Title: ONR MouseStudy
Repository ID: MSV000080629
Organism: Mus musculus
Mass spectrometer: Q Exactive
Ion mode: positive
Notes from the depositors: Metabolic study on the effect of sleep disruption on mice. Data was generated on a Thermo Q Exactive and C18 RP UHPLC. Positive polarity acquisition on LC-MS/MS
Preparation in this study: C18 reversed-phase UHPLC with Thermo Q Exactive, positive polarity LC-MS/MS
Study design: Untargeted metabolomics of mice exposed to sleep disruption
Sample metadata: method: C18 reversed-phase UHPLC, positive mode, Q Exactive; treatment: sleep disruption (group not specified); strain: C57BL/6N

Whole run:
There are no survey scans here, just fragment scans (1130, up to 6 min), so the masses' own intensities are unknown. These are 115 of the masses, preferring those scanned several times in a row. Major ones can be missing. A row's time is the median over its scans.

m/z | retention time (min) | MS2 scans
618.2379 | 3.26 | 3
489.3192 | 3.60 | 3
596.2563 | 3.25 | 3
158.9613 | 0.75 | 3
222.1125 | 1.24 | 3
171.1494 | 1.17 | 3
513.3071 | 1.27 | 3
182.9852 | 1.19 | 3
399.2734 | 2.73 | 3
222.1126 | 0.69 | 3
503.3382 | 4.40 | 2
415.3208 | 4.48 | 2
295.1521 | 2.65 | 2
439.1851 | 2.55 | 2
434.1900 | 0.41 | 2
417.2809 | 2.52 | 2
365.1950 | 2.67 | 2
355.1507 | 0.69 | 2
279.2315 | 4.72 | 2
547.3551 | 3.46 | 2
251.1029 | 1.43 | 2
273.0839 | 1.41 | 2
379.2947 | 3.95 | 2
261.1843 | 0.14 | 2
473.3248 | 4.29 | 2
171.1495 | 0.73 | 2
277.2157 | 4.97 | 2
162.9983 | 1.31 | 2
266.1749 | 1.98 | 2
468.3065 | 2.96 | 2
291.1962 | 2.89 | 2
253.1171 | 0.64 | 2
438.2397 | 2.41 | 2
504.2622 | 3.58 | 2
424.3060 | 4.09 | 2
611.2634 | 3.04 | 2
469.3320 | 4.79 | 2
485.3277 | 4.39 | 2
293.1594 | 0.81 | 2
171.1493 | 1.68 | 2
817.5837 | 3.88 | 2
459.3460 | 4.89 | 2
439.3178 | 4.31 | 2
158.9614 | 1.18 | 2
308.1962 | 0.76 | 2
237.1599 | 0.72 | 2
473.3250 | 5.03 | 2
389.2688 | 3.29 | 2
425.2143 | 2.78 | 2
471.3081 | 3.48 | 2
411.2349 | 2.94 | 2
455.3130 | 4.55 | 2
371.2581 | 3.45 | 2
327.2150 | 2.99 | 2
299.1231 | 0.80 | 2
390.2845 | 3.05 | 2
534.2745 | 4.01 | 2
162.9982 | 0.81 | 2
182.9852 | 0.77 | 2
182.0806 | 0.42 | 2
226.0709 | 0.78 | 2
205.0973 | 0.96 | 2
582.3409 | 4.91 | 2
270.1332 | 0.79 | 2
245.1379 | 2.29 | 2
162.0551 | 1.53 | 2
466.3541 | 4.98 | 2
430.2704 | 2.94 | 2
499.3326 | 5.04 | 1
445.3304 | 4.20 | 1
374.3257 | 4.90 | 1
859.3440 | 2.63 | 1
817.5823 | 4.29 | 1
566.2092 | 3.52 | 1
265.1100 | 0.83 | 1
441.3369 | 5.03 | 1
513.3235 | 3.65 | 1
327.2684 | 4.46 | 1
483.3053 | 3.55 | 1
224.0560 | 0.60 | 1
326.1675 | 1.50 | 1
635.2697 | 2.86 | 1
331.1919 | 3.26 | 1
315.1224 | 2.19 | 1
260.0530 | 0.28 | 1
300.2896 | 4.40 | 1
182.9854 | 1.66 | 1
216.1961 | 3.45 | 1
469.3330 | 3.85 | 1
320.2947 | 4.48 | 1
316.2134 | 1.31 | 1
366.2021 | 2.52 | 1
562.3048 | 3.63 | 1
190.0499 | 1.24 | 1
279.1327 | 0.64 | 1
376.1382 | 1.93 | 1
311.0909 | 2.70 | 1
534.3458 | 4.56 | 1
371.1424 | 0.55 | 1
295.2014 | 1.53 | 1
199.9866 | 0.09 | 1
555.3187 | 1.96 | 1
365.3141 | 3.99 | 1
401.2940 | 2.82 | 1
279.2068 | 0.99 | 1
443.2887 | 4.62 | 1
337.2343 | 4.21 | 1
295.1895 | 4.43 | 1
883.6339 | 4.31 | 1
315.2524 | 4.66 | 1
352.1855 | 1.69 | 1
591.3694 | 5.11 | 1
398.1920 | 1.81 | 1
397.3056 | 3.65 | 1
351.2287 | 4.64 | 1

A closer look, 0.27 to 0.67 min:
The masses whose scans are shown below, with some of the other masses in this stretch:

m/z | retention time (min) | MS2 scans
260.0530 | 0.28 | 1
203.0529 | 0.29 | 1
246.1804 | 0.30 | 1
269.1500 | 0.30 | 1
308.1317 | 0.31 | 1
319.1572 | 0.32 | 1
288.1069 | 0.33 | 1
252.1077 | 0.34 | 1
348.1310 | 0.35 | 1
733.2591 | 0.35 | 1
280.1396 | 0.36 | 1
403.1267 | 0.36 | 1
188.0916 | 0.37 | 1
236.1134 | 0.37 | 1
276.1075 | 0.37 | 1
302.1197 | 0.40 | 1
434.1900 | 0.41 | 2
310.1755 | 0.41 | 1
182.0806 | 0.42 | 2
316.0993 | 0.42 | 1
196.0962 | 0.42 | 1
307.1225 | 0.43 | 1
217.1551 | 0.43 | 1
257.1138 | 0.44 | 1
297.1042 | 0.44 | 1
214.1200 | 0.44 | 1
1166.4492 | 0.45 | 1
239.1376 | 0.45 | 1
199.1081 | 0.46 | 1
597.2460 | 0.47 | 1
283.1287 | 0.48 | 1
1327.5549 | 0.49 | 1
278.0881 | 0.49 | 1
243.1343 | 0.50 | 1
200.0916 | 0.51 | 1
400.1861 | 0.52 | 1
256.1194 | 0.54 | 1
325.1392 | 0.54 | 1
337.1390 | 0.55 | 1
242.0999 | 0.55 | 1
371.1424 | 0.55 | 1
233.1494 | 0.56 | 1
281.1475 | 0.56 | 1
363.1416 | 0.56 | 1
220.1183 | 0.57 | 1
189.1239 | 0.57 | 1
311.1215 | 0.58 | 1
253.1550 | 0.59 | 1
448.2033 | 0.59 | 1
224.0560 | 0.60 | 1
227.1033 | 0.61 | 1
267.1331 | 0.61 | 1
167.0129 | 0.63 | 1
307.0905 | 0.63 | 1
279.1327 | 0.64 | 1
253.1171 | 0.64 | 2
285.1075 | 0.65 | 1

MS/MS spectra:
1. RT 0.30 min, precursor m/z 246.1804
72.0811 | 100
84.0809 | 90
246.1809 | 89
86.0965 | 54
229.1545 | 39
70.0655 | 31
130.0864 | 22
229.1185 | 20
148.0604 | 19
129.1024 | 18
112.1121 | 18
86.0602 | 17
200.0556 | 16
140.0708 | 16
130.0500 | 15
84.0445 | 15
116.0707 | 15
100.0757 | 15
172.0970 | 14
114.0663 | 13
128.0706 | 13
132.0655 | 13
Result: Likely formula C11H23N3O3 ([M+H]+, ion C11H24N3O3+). (p = 0.96). Class: Carboxylic acids and derivatives.
Peak formulas, by exact mass: 246.1809 C11H24N3O3+ (precursor); 229.1545 C11H21N2O3+ loss of NH3; 172.0970 C8H14NO3+ loss of C3H10N2; 132.0655 C5H10NO3+ loss of C6H14N2; 130.0864 C6H12NO2+ loss of C5H12N2O; 130.0500 C5H8NO3+ loss of C6H16N2; 129.1024 C6H13N2O+ loss of C5H11NO2; 128.0706 C6H10NO2+ loss of C5H14N2O; 116.0707 C5H10NO2+ loss of C6H14N2O; 114.0663 C4H8N3O+ loss of C7H16O2; 112.1121 C7H14N+ loss of C4H10N2O3; 100.0757 C5H10NO+ loss of C6H14N2O2; 86.0965 C5H12N+ loss of C6H12N2O3; 86.0602 C4H8NO+ loss of C7H16N2O2; 84.0809 C5H10N+ loss of C6H14N2O3; 84.0445 C4H6NO+ loss of C7H18N2O2; 72.0811 C4H10N+ loss of C7H14N2O3; 70.0655 C4H8N+ loss of C7H16N2O3
Candidates for C11H23N3O3 [M+H]+, with the chance of each: N8-succinylspermidine, NCCCNCCCCNC(=O)CCC(=O)O: 45%; something else: 55%

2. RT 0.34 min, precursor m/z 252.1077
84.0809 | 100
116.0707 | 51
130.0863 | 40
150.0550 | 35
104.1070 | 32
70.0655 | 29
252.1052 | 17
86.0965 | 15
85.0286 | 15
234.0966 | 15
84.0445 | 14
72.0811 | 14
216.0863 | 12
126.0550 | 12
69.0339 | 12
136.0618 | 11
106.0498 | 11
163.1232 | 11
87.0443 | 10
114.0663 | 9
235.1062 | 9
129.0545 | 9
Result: Likely formula C9H17NO7 ([M+H]+, ion C9H18NO7+). (p = 0.94).
Peak formulas, by exact mass: 252.1052 C9H18NO7+ (precursor); 234.0966 C9H16NO6+ loss of H2O; 216.0863 C9H14NO5+ loss of 2 H2O; 150.0550 C8H8NO2+; 130.0863 C6H12NO2+ loss of C3H6O5; 129.0545 C6H9O3+ loss of C3H9NO4; 126.0550 C6H8NO2+; 116.0707 C5H10NO2+ loss of C4H8O5; 106.0498 C3H8NO3+ loss of C6H10O4; 104.1070 C5H14NO+ loss of C4H4O6; 87.0443 C4H7O2+ loss of C5H11NO5; 86.0965 C5H12N+ loss of C4H6O7; 85.0286 C4H5O2+ loss of C5H13NO5; 84.0809 C5H10N+ loss of C4H8O7; 84.0445 C4H6NO+ loss of C5H12O6; 72.0811 C4H10N+ loss of C5H8O7; 70.0655 C4H8N+ loss of C5H10O7; 69.0339 C4H5O+ loss of C5H13NO6
Candidates for C9H17NO7 [M+H]+, with the chance of each: CC(NC(C=O)C(O)C(O)C(O)CO)C(=O)O: 7%; CC(OC(C(N)C=O)C(O)C(O)CO)C(=O)O: 5%; something else: 88%

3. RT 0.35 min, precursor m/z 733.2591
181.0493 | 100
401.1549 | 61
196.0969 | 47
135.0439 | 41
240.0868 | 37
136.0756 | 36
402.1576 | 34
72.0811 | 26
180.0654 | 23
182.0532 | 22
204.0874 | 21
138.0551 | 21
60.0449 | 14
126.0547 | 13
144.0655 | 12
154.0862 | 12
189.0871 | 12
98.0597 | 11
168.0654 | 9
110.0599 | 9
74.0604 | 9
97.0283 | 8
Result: Fragments with one fitting formula: 144.0655 C6H10NO3+, 74.0604 C3H8NO+, 72.0811 C4H10N+, 60.0449 C2H6NO+.

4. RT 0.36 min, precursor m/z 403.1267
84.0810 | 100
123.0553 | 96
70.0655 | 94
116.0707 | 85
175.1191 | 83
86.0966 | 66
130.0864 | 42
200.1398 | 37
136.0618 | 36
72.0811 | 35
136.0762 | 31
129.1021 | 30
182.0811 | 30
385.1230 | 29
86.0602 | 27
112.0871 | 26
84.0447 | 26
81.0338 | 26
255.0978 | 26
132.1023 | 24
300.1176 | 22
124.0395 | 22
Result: Fragments with one fitting formula: 136.0762 C8H10NO+, 132.1023 C6H14NO2+, 116.0707 C5H10NO2+, 86.0966 C5H12N+, 86.0602 C4H8NO+, 84.0810 C5H10N+, 84.0447 C4H6NO+, 81.0338 C5H5O+, 72.0811 C4H10N+, 70.0655 C4H8N+. Possible markers: 136.0762 (tyrosine immonium), 86.0966 (leucine or isoleucine immonium), 84.0810 (lysine or pipecolate immonium).

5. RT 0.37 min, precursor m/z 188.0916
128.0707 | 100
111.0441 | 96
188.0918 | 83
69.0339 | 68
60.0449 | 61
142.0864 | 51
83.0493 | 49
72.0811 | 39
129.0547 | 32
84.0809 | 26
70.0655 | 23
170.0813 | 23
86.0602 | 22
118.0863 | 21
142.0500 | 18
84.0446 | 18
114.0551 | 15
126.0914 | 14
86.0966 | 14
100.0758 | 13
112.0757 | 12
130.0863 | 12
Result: Composition C8H14NO4+; not identified further. (p = 0.99).
Peak formulas, by exact mass: 188.0918 C8H14NO4+ (precursor); 170.0813 C8H12NO3+ loss of H2O; 142.0864 C7H12NO2+ loss of CH2O2; 142.0500 C6H8NO3+ loss of C2H6O; 130.0863 C6H12NO2+ loss of C2H2O2; 129.0547 C6H9O3+ loss of C2H5NO; 128.0707 C6H10NO2+ loss of C2H4O2; 126.0914 C7H12NO+ loss of CH2O3; 118.0863 C5H12NO2+ loss of C3H2O2; 114.0551 C5H8NO2+ loss of C3H6O2; 112.0757 C6H10NO+ loss of C2H4O3; 111.0441 C6H7O2+ loss of C2H7NO2; 100.0758 C5H10NO+ loss of C3H4O3; 86.0966 C5H12N+ loss of C3H2O4; 86.0602 C4H8NO+ loss of C4H6O3; 84.0809 C5H10N+ loss of C3H4O4; 84.0446 C4H6NO+ loss of C4H8O3; 83.0493 C5H7O+ loss of C3H7NO3; 72.0811 C4H10N+ loss of C4H4O4; 70.0655 C4H8N+ loss of C4H6O4; 69.0339 C4H5O+ loss of C4H9NO3; 60.0449 C2H6NO+ loss of C6H8O3

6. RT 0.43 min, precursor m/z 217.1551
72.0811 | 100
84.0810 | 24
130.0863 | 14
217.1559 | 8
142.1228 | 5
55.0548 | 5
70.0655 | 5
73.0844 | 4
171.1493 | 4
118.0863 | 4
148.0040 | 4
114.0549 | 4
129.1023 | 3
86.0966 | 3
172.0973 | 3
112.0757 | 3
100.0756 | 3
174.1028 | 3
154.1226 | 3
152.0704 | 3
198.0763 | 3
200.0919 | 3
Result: Likely formula C10H20N2O3 ([M+H]+, ion C10H21N2O3+). (p = 0.97). Class: Carboxylic acids and derivatives.
Peak formulas, by exact mass: 217.1559 C10H21N2O3+ (precursor); 171.1493 C9H19N2O+ loss of CH2O2; 142.1228 C8H16NO+ loss of C2H5NO2; 130.0863 C6H12NO2+ loss of C4H9NO; 118.0863 C5H12NO2+ loss of C5H9NO; 84.0810 C5H10N+ loss of C5H11NO3; 72.0811 C4H10N+ loss of C6H11NO3; 70.0655 C4H8N+ loss of C6H13NO3; 55.0548 C4H7+ loss of C6H14N2O3

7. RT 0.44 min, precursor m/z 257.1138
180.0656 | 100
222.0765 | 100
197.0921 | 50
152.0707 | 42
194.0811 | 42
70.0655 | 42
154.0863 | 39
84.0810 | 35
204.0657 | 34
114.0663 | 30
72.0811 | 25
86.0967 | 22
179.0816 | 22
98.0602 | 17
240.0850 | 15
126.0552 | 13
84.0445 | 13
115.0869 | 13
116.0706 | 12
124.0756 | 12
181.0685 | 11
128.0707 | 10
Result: Tentative composition C11H17N2O5+. (p = 0.67).
Peak formulas, by exact mass: 222.0765 C11H12NO4+ loss of H2O + NH3; 204.0657 C11H10NO3+ loss of 2 H2O + NH3; 197.0921 C9H13N2O3+ loss of C2H4O2; 194.0811 C10H12NO3+ loss of CH5NO2; 180.0656 C9H10NO3+ loss of C2H7NO2; 179.0816 C9H11N2O2+ loss of C2H6O3; 154.0863 C8H12NO2+ loss of C3H5NO3; 152.0707 C8H10NO2+ loss of C3H7NO3; 128.0707 C6H10NO2+ loss of C5H7NO3; 126.0552 C6H8NO2+ loss of C5H9NO3; 124.0756 C7H10NO+ loss of C4H7NO4; 116.0706 C5H10NO2+ loss of C6H7NO3; 115.0869 C5H11N2O+ loss of C6H6O4; 98.0602 C5H8NO+ loss of C6H9NO4; 86.0967 C5H12N+ loss of C6H5NO5; 84.0810 C5H10N+ loss of C6H7NO5; 84.0445 C4H6NO+ loss of C7H11NO4; 72.0811 C4H10N+ loss of C7H7NO5; 70.0655 C4H8N+ loss of C7H9NO5
Candidates for C11H16N2O5 [M+H]+, with the chance of each: NC(=O)CCC(NCc1ccc(CO)o1)C(=O)O: 10%; something else: 90%

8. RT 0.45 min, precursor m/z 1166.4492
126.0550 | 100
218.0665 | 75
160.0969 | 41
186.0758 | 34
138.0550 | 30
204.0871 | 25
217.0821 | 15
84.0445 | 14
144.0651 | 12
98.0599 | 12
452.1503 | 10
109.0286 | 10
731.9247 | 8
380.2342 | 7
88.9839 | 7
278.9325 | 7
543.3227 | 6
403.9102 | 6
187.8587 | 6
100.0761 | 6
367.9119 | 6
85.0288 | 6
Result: Fragments with one fitting formula: 144.0651 C6H10NO3+, 100.0761 C5H10NO+, 85.0288 C4H5O2+, 84.0445 C4H6NO+.

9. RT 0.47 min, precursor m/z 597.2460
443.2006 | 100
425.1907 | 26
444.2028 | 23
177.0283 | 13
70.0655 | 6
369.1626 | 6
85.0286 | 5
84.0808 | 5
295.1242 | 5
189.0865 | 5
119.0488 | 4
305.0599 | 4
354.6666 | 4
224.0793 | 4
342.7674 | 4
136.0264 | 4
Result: Fragments with one fitting formula: 85.0286 C4H5O2+, 84.0808 C5H10N+, 70.0655 C4H8N+.

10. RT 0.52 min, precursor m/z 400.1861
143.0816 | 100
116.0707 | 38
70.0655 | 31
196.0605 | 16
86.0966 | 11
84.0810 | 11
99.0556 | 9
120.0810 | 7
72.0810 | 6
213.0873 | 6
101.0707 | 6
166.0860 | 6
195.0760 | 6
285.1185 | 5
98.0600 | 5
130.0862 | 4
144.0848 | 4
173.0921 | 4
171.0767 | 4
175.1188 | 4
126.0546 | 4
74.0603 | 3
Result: Tentative formulas, best first: C21H26N3O5+, score 0.84. Top candidate: [M+H]+ of C21H25N3O5. Assuming C21H26N3O5+: fragments: 213.0873 C9H13N2O4+, 196.0605 C9H10NO4+, 195.0760 C9H11N2O3+, 166.0860 C9H12NO2+, 143.0816 C6H11N2O2+, 130.0862 C6H12NO2+, 120.0810 C8H10N+, 116.0707 C5H10NO2+, 101.0707 C4H9N2O+, 99.0556 C4H7N2O+, 98.0600 C5H8NO+, 86.0966 C5H12N+, 84.0810 C5H10N+, 72.0810 C4H10N+, 70.0655 C4H8N+.

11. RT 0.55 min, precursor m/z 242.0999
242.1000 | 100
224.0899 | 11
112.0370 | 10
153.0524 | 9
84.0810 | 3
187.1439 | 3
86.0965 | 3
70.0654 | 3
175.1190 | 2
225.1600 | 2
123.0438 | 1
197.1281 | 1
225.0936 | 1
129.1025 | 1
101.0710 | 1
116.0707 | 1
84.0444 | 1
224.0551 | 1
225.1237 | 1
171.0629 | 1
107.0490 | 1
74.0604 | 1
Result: Likely pantothenic acid, CC(C)(CO)C(O)C(=O)NCCC(=O)O (C9H17NO5, [M+Na]+). A better scan would help confirm this. (p = 0.73).
Peak formulas, by exact mass: 242.1000 C9H17NNaO5+ (precursor); 224.0899 C9H15NNaO4+ loss of H2O; 171.0629 C6H12NaO4+ loss of C3H5NO; 153.0524 C6H10NaO3+ loss of C3H7NO2; 123.0438 C7H7O2+; 116.0707 C5H10NO2+ loss of C4H7NaO3; 112.0370 C3H7NNaO2+ loss of C6H10O3; 107.0490 C7H7O+; 86.0965 C5H12N+ loss of C4H5NaO5; 84.0810 C5H10N+ loss of C4H7NaO5; 84.0444 C4H6NO+ loss of C5H11NaO4; 74.0604 C3H8NO+ loss of C6H9NaO4; 70.0654 C4H8N+ loss of C5H9NaO5
Candidates for C9H17NO5 [M+Na]+, with the chance of each: pantothenic acid, CC(C)(CO)C(O)C(=O)NCCC(=O)O: 73%; something else: 27%

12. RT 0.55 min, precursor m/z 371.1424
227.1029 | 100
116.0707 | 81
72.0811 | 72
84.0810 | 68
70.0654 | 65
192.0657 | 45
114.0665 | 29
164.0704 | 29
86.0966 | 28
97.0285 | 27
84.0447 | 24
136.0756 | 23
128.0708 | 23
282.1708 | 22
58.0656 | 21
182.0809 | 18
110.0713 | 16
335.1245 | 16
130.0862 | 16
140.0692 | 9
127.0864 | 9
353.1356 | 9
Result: Tentative composition C16H23N2O8+. A better scan would help confirm this. (p = 0.64).
Peak formulas, by exact mass: 353.1356 C16H21N2O7+ loss of H2O; 335.1245 C16H19N2O6+ loss of 2 H2O; 227.1029 C10H15N2O4+ loss of C6H8O4; 192.0657 C10H10NO3+ loss of C6H13NO5; 182.0809 C9H12NO3+ loss of C7H11NO5; 164.0704 C9H10NO2+; 136.0756 C8H10NO+; 130.0862 C6H12NO2+; 128.0708 C6H10NO2+; 127.0864 C6H11N2O+; 116.0707 C5H10NO2+; 97.0285 C5H5O2+; 86.0966 C5H12N+; 84.0810 C5H10N+; 84.0447 C4H6NO+; 72.0811 C4H10N+; 70.0654 C4H8N+; 58.0656 C3H8N+

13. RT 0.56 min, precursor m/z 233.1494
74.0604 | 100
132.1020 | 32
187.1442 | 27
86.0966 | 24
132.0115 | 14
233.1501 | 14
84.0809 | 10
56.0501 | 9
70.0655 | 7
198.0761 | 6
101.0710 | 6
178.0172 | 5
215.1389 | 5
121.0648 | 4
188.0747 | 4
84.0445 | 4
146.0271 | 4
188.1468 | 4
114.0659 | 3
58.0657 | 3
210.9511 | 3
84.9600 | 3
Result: Likely formula C10H20N2O4 ([M+H]+, ion C10H21N2O4+). (p = 0.94).
Peak formulas, by exact mass: 233.1501 C10H21N2O4+ (precursor); 215.1389 C10H19N2O3+ loss of H2O; 187.1442 C9H19N2O2+ loss of CH2O2; 132.1020 C6H14NO2+ loss of C4H7NO2; 121.0648 C8H9O+; 101.0710 C4H9N2O+ loss of C6H12O3; 86.0966 C5H12N+ loss of C5H9NO4; 84.0809 C5H10N+ loss of C5H11NO4; 84.0445 C4H6NO+ loss of C6H15NO3; 74.0604 C3H8NO+ loss of C7H13NO3; 70.0655 C4H8N+ loss of C6H13NO4; 56.0501 C3H6N+ loss of C7H15NO4

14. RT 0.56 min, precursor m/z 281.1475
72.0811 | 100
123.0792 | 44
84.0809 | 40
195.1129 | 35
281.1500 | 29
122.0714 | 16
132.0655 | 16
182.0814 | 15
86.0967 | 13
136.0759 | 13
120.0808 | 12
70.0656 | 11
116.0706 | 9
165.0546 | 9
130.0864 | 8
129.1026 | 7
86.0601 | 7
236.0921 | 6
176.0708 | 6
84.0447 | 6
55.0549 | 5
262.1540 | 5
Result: [M+H]+ of C14H20N2O4; a weak lead is Val-Tyr, CC(C)C(N)C(=O)NC(Cc1ccc(O)cc1)C(=O)O or something close to it. (p = 0.70). Class: Carboxylic acids and derivatives.
Peak formulas, by exact mass: 281.1500 C14H21N2O4+ (precursor); 236.0921 C12H14NO4+ loss of C2H7N; 195.1129 C10H15N2O2+ loss of C4H6O2; 182.0814 C9H12NO3+ loss of C5H9NO; 176.0708 C10H10NO2+ loss of C4H11NO2; 165.0546 C9H9O3+ loss of C5H12N2O; 136.0759 C8H10NO+ loss of C6H11NO3; 132.0655 C5H10NO3+ loss of C9H11NO; 130.0864 C6H12NO2+ loss of C8H9NO2; 129.1026 C6H13N2O+ loss of C8H8O3; 120.0808 C8H10N+ loss of C6H11NO4; 116.0706 C5H10NO2+ loss of C9H11NO2; 86.0967 C5H12N+ loss of C9H9NO4; 86.0601 C4H8NO+ loss of C10H13NO3; 84.0809 C5H10N+ loss of C9H11NO4; 84.0447 C4H6NO+ loss of C10H15NO3; 72.0811 C4H10N+; 70.0656 C4H8N+; 55.0549 C4H7+

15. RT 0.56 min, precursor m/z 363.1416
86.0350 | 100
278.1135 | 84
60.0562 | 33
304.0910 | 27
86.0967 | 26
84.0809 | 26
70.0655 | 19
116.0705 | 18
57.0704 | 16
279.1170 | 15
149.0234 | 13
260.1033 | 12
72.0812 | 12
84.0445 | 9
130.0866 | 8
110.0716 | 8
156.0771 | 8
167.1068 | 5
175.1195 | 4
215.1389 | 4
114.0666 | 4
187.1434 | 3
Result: Fragments with one fitting formula: 130.0866 C6H12NO2+, 116.0705 C5H10NO2+, 86.0967 C5H12N+, 84.0809 C5H10N+, 84.0445 C4H6NO+, 72.0812 C4H10N+, 70.0655 C4H8N+, 57.0704 C4H9+. Possible markers: 86.0967 (leucine or isoleucine immonium), 84.0809 (lysine or pipecolate immonium), 70.0655 (proline immonium).

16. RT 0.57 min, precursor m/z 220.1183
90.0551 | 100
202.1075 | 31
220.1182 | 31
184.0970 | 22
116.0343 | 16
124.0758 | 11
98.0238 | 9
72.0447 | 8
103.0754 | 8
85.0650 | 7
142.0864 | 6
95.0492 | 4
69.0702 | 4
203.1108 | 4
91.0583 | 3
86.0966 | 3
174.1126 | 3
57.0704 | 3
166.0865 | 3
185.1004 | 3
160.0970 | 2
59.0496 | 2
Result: Comes out with scan 11, and together they fit one molecule, C9H17NO5, as [M+Na]+ there and [M+H]+ here. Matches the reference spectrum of pantothenic acid. Formula C9H17NO5, ion [M+H]+, structure CC(C)(CO)C(O)C(=O)NCCC(=O)O. Compound class: Organic oxygen compounds > Organooxygen compounds.
Peak formulas, by exact mass: 220.1182 C9H18NO5+ (precursor); 202.1075 C9H16NO4+ loss of H2O; 184.0970 C9H14NO3+ loss of 2 H2O; 174.1126 C8H16NO3+ loss of CH2O2; 166.0865 C9H12NO2+ loss of 3 H2O; 160.0970 C7H14NO3+ (piece *CNC(=O)C(O)C(C)(C)CO); 142.0864 C7H12NO2+ loss of C2H6O3; 124.0758 C7H10NO+; 116.0343 C4H6NO3+ (piece *C(=O)NCCC(=O)O); 103.0754 C5H11O2+ (piece *C(O)C(C)(C)CO); 98.0238 C4H4NO2+; 95.0492 C6H7O+; 90.0551 C3H8NO2+ loss of C6H10O3; 86.0966 C5H12N+ loss of C4H6O5; 85.0650 C5H9O+ loss of C4H9NO4; 72.0447 C3H6NO+ loss of C6H12O4; 69.0702 C5H9+ loss of C4H9NO5; 59.0496 C3H7O+ loss of C6H11NO4; 57.0704 C4H9+ loss of C5H9NO5

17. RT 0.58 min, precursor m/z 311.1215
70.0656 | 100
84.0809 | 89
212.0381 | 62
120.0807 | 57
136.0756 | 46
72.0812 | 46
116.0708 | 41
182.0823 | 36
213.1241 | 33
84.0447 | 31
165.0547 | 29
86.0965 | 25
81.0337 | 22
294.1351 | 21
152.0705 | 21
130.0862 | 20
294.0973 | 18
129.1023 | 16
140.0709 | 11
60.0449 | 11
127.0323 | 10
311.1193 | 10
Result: [M+H]+ of C14H18N2O6; best candidate, uncertain: Glutamyltyrosine, NC(CCC(=O)NC(Cc1ccc(O)cc1)C(=O)O)C(=O)O. A better scan would help confirm this. (p = 0.54).
Peak formulas, by exact mass: 294.0973 C14H16NO6+ loss of NH3; 213.1241 C10H17N2O3+ loss of C4H2O3; 182.0823 C9H12NO3+ loss of C5H7NO3; 165.0547 C9H9O3+ loss of C5H10N2O3; 152.0705 C8H10NO2+ loss of C6H9NO4; 140.0709 C7H10NO2+ loss of C7H9NO4; 136.0756 C8H10NO+ loss of C6H9NO5; 130.0862 C6H12NO2+ loss of C8H7NO4; 129.1023 C6H13N2O+ loss of C8H6O5; 120.0807 C8H10N+ loss of C6H9NO6; 116.0708 C5H10NO2+ loss of C9H9NO4; 86.0965 C5H12N+; 84.0809 C5H10N+; 84.0447 C4H6NO+; 81.0337 C5H5O+; 72.0812 C4H10N+; 70.0656 C4H8N+; 60.0449 C2H6NO+
Candidates for C14H18N2O6 [M+H]+, with the chance of each: Glutamyltyrosine, NC(CCC(=O)NC(Cc1ccc(O)cc1)C(=O)O)C(=O)O: 54%; something else: 46%

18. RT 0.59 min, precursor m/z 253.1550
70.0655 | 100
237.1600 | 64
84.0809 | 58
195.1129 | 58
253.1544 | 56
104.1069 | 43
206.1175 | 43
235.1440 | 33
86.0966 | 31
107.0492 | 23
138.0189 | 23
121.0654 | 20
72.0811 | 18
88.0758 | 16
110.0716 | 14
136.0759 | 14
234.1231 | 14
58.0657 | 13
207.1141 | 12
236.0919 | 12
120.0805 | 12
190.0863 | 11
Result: [M+H]+ of C13H20N2O3; a weak lead is NCCCCNC(Cc1ccc(O)cc1)C(=O)O or something close to it. (p = 0.56).
Peak formulas, by exact mass: 253.1544 C13H21N2O3+ (precursor); 235.1440 C13H19N2O2+ loss of H2O; 207.1141 C11H15N2O2+ loss of C2H6O; 206.1175 C12H16NO2+ loss of CH5NO; 195.1129 C10H15N2O2+ loss of C3H6O; 190.0863 C11H12NO2+; 138.0189 C6H4NO3+ loss of C7H17N; 136.0759 C8H10NO+ loss of C5H11NO2; 121.0654 C8H9O+ loss of C5H12N2O2; 120.0805 C8H10N+ loss of C5H11NO3; 107.0492 C7H7O+ loss of C6H14N2O2; 104.1069 C5H14NO+ loss of C8H7NO2; 88.0758 C4H10NO+ loss of C9H11NO2; 86.0966 C5H12N+ loss of C8H9NO3; 84.0809 C5H10N+ loss of C8H11NO3; 72.0811 C4H10N+ loss of C9H11NO3; 70.0655 C4H8N+ loss of C9H13NO3; 58.0657 C3H8N+ loss of C10H13NO3
Candidates for C13H20N2O3 [M+H]+, with the chance of each: NCCCCNC(Cc1ccc(O)cc1)C(=O)O: 46%; something else: 54%

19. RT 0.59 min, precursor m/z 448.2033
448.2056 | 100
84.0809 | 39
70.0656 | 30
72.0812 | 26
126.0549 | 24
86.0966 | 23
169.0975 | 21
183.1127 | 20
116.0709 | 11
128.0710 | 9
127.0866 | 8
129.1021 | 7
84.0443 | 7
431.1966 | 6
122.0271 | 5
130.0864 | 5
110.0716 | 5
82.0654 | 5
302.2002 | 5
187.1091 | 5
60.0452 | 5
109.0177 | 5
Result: Fragments with one fitting formula: 128.0710 C6H10NO2+, 116.0709 C5H10NO2+, 86.0966 C5H12N+, 84.0809 C5H10N+, 84.0443 C4H6NO+, 82.0654 C5H8N+, 72.0812 C4H10N+, 70.0656 C4H8N+, 60.0452 C2H6NO+. Possible markers: 86.0966 (leucine or isoleucine immonium), 84.0809 (lysine or pipecolate immonium), 84.0443 (glutamate or glutamine fragment).

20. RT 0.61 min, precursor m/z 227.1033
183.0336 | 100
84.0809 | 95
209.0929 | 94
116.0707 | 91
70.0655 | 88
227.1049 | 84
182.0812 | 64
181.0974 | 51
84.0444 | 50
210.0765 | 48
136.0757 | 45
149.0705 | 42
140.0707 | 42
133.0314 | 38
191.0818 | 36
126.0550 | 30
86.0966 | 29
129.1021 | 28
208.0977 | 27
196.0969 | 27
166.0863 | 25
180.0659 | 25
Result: Precursor loses NH3 to 210.0765, H2O to 209.0929, CH3NO to 182.0812, CH2O2 to 181.0974. Fragments with one fitting formula: 116.0707 C5H10NO2+, 86.0966 C5H12N+, 84.0809 C5H10N+, 84.0444 C4H6NO+, 70.0655 C4H8N+. Possible markers: 86.0966 (leucine or isoleucine immonium), 84.0809 (lysine or pipecolate immonium), 84.0444 (glutamate or glutamine fragment).

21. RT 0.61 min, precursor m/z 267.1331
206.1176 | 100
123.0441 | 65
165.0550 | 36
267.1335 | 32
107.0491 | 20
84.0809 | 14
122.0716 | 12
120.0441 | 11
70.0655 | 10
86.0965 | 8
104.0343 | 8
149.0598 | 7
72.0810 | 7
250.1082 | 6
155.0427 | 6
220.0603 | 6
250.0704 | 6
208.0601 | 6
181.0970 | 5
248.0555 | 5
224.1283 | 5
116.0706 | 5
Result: Likely formula C13H18N2O4 ([M+H]+, ion C13H19N2O4+). (p = 0.74).
Peak formulas, by exact mass: 267.1335 C13H19N2O4+ (precursor); 250.1082 C13H16NO4+ loss of NH3; 224.1283 C12H18NO3+ loss of HNCO; 208.0601 C10H10NO4+ loss of C3H9N; 206.1176 C12H16NO2+ loss of CH3NO2; 181.0970 C9H13N2O2+ loss of C4H6O2; 165.0550 C9H9O3+ loss of C4H10N2O; 149.0598 C9H9O2+ loss of C4H10N2O2; 123.0441 C7H7O2+ loss of C6H12N2O2; 120.0441 C7H6NO+ loss of C6H13NO3; 116.0706 C5H10NO2+ loss of C8H9NO2; 107.0491 C7H7O+ loss of C6H12N2O3; 104.0343 C3H6NO3+ loss of C10H13NO; 86.0965 C5H12N+ loss of C8H7NO4; 84.0809 C5H10N+ loss of C8H9NO4; 72.0810 C4H10N+ loss of C9H9NO4; 70.0655 C4H8N+ loss of C9H11NO4
Candidates for C13H18N2O4 [M+H]+, with the chance of each: 2-(4-aminobutanoylamino)-3-(4-hydroxyphenyl)propanoic acid, NCCCC(=O)NC(Cc1ccc(O)cc1)C(=O)O: 39%; CC(CC(N)=O)NC(Cc1ccc(O)cc1)C(=O)O: 12%; something else: 49%

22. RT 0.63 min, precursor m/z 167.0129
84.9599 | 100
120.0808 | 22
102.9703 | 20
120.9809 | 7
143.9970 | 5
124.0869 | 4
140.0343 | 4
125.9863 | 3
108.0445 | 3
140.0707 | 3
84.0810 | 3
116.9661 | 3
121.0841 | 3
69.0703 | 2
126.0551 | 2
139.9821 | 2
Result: Probably not a sample metabolite as such: calcium adduct ion, CaC5H7N2O2+. (p = 0.86)

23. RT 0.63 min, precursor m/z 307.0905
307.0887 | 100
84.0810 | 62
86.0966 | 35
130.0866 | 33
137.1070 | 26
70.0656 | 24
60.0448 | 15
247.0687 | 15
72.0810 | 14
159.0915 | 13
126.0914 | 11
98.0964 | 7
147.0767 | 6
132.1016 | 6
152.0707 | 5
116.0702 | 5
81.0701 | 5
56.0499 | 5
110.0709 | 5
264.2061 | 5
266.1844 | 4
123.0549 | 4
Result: Tentative composition C12H16N2NaO6+. This ion alone may not settle the call. (p = 0.66).
Peak formulas, by exact mass: 307.0887 C12H16N2NaO6+ (precursor); 247.0687 C10H12N2NaO4+ loss of C2H4O2; 159.0915 C10H11N2+ loss of C2H5NaO6; 152.0707 C8H10NO2+ loss of C4H6NNaO4; 147.0767 C5H11N2O3+ loss of C7H5NaO3; 137.1070 C8H13N2+ loss of C4H3NaO6; 132.1016 C6H14NO2+ loss of C6H2NNaO4; 130.0866 C6H12NO2+ loss of C6H4NNaO4; 126.0914 C7H12NO+ loss of C5H4NNaO5; 123.0549 C6H7N2O+ loss of C6H9NaO5; 116.0702 C5H10NO2+ loss of C7H6NNaO4; 98.0964 C6H12N+; 86.0966 C5H12N+; 84.0810 C5H10N+; 81.0701 C6H9+; 72.0810 C4H10N+; 70.0656 C4H8N+; 60.0448 C2H6NO+; 56.0499 C3H6N+

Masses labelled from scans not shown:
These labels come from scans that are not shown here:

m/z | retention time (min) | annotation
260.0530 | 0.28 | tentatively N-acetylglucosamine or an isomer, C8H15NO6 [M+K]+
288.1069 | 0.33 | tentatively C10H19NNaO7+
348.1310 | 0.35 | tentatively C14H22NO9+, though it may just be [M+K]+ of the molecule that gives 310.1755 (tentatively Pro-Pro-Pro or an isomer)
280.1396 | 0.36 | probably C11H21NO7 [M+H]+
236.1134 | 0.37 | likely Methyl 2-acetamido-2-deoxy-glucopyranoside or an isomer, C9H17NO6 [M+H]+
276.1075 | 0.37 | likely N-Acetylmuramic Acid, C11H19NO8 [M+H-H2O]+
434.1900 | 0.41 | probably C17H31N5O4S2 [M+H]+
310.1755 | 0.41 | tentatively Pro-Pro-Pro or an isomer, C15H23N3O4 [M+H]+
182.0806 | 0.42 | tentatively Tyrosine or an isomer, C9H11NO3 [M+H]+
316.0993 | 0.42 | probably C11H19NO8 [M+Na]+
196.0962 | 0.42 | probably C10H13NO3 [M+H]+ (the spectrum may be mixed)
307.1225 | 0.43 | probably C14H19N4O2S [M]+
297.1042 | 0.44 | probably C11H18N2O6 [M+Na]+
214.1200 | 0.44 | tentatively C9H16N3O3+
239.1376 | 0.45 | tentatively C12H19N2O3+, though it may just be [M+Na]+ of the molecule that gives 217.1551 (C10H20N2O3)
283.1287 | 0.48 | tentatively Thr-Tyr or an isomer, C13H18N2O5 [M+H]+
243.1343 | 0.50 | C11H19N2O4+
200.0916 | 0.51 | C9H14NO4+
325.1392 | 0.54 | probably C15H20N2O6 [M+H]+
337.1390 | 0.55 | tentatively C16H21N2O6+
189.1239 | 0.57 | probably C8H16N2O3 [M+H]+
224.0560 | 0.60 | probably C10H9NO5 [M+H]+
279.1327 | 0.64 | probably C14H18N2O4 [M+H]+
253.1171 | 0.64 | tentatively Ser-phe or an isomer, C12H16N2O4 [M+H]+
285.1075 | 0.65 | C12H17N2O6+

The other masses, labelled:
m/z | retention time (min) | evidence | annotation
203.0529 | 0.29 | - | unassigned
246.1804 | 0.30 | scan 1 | probably C11H23N3O3 [M+H]+
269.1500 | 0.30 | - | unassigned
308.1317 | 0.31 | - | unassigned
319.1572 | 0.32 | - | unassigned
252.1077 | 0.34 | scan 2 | probably C9H17NO7 [M+H]+
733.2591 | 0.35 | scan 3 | unassigned
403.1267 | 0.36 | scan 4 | unassigned
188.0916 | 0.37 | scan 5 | C8H14NO4+
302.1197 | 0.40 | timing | probably [M+Na]+ of the molecule that gives 280.1396 (C11H21NO7)
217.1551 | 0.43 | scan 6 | probably C10H20N2O3 [M+H]+
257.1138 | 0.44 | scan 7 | tentatively C11H17N2O5+
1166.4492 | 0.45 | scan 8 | unassigned
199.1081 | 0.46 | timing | probably [M+NH4]+ of the molecule that gives 182.0806 (tentatively Tyrosine or an isomer)
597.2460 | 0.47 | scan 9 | unassigned
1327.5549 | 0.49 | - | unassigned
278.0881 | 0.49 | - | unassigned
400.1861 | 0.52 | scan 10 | unassigned
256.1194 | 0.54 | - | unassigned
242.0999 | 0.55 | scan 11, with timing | probably [M+Na]+ of the molecule that gives 220.1183 (putatively pantothenic acid)
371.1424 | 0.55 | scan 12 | tentatively C16H23N2O8+
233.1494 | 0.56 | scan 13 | probably C10H20N2O4 [M+H]+
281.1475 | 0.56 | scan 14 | tentatively Val-Tyr or an isomer, C14H20N2O4 [M+H]+
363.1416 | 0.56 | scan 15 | unassigned
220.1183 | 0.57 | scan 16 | putatively pantothenic acid, C9H17NO5 [M+H]+
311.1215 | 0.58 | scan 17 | tentatively Glutamyltyrosine, C14H18N2O6 [M+H]+
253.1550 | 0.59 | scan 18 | tentatively NCCCCNC(Cc1ccc(O)cc1)C(=O)O or an isomer, C13H20N2O3 [M+H]+
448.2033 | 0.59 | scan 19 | unassigned
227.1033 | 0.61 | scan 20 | unassigned
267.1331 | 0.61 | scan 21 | probably C13H18N2O4 [M+H]+
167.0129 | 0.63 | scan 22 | probably a calcium adduct ion
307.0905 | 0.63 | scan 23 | tentatively C12H16N2NaO6+

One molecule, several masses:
- At 0.36 min, 2 masses probably come from one molecule, C11H21NO7: 280.1396 [M+H]+ and 302.1197 [M+Na]+.
- At 0.42 min, 2 masses probably come from one molecule, tentatively Tyrosine or an isomer (C9H11NO3): 182.0806 [M+H]+ and 199.1081 [M+NH4]+.
- At 0.57 min, 2 masses probably come from one molecule, putatively pantothenic acid (C9H17NO5): 220.1183 [M+H]+ and 242.0999 [M+Na]+.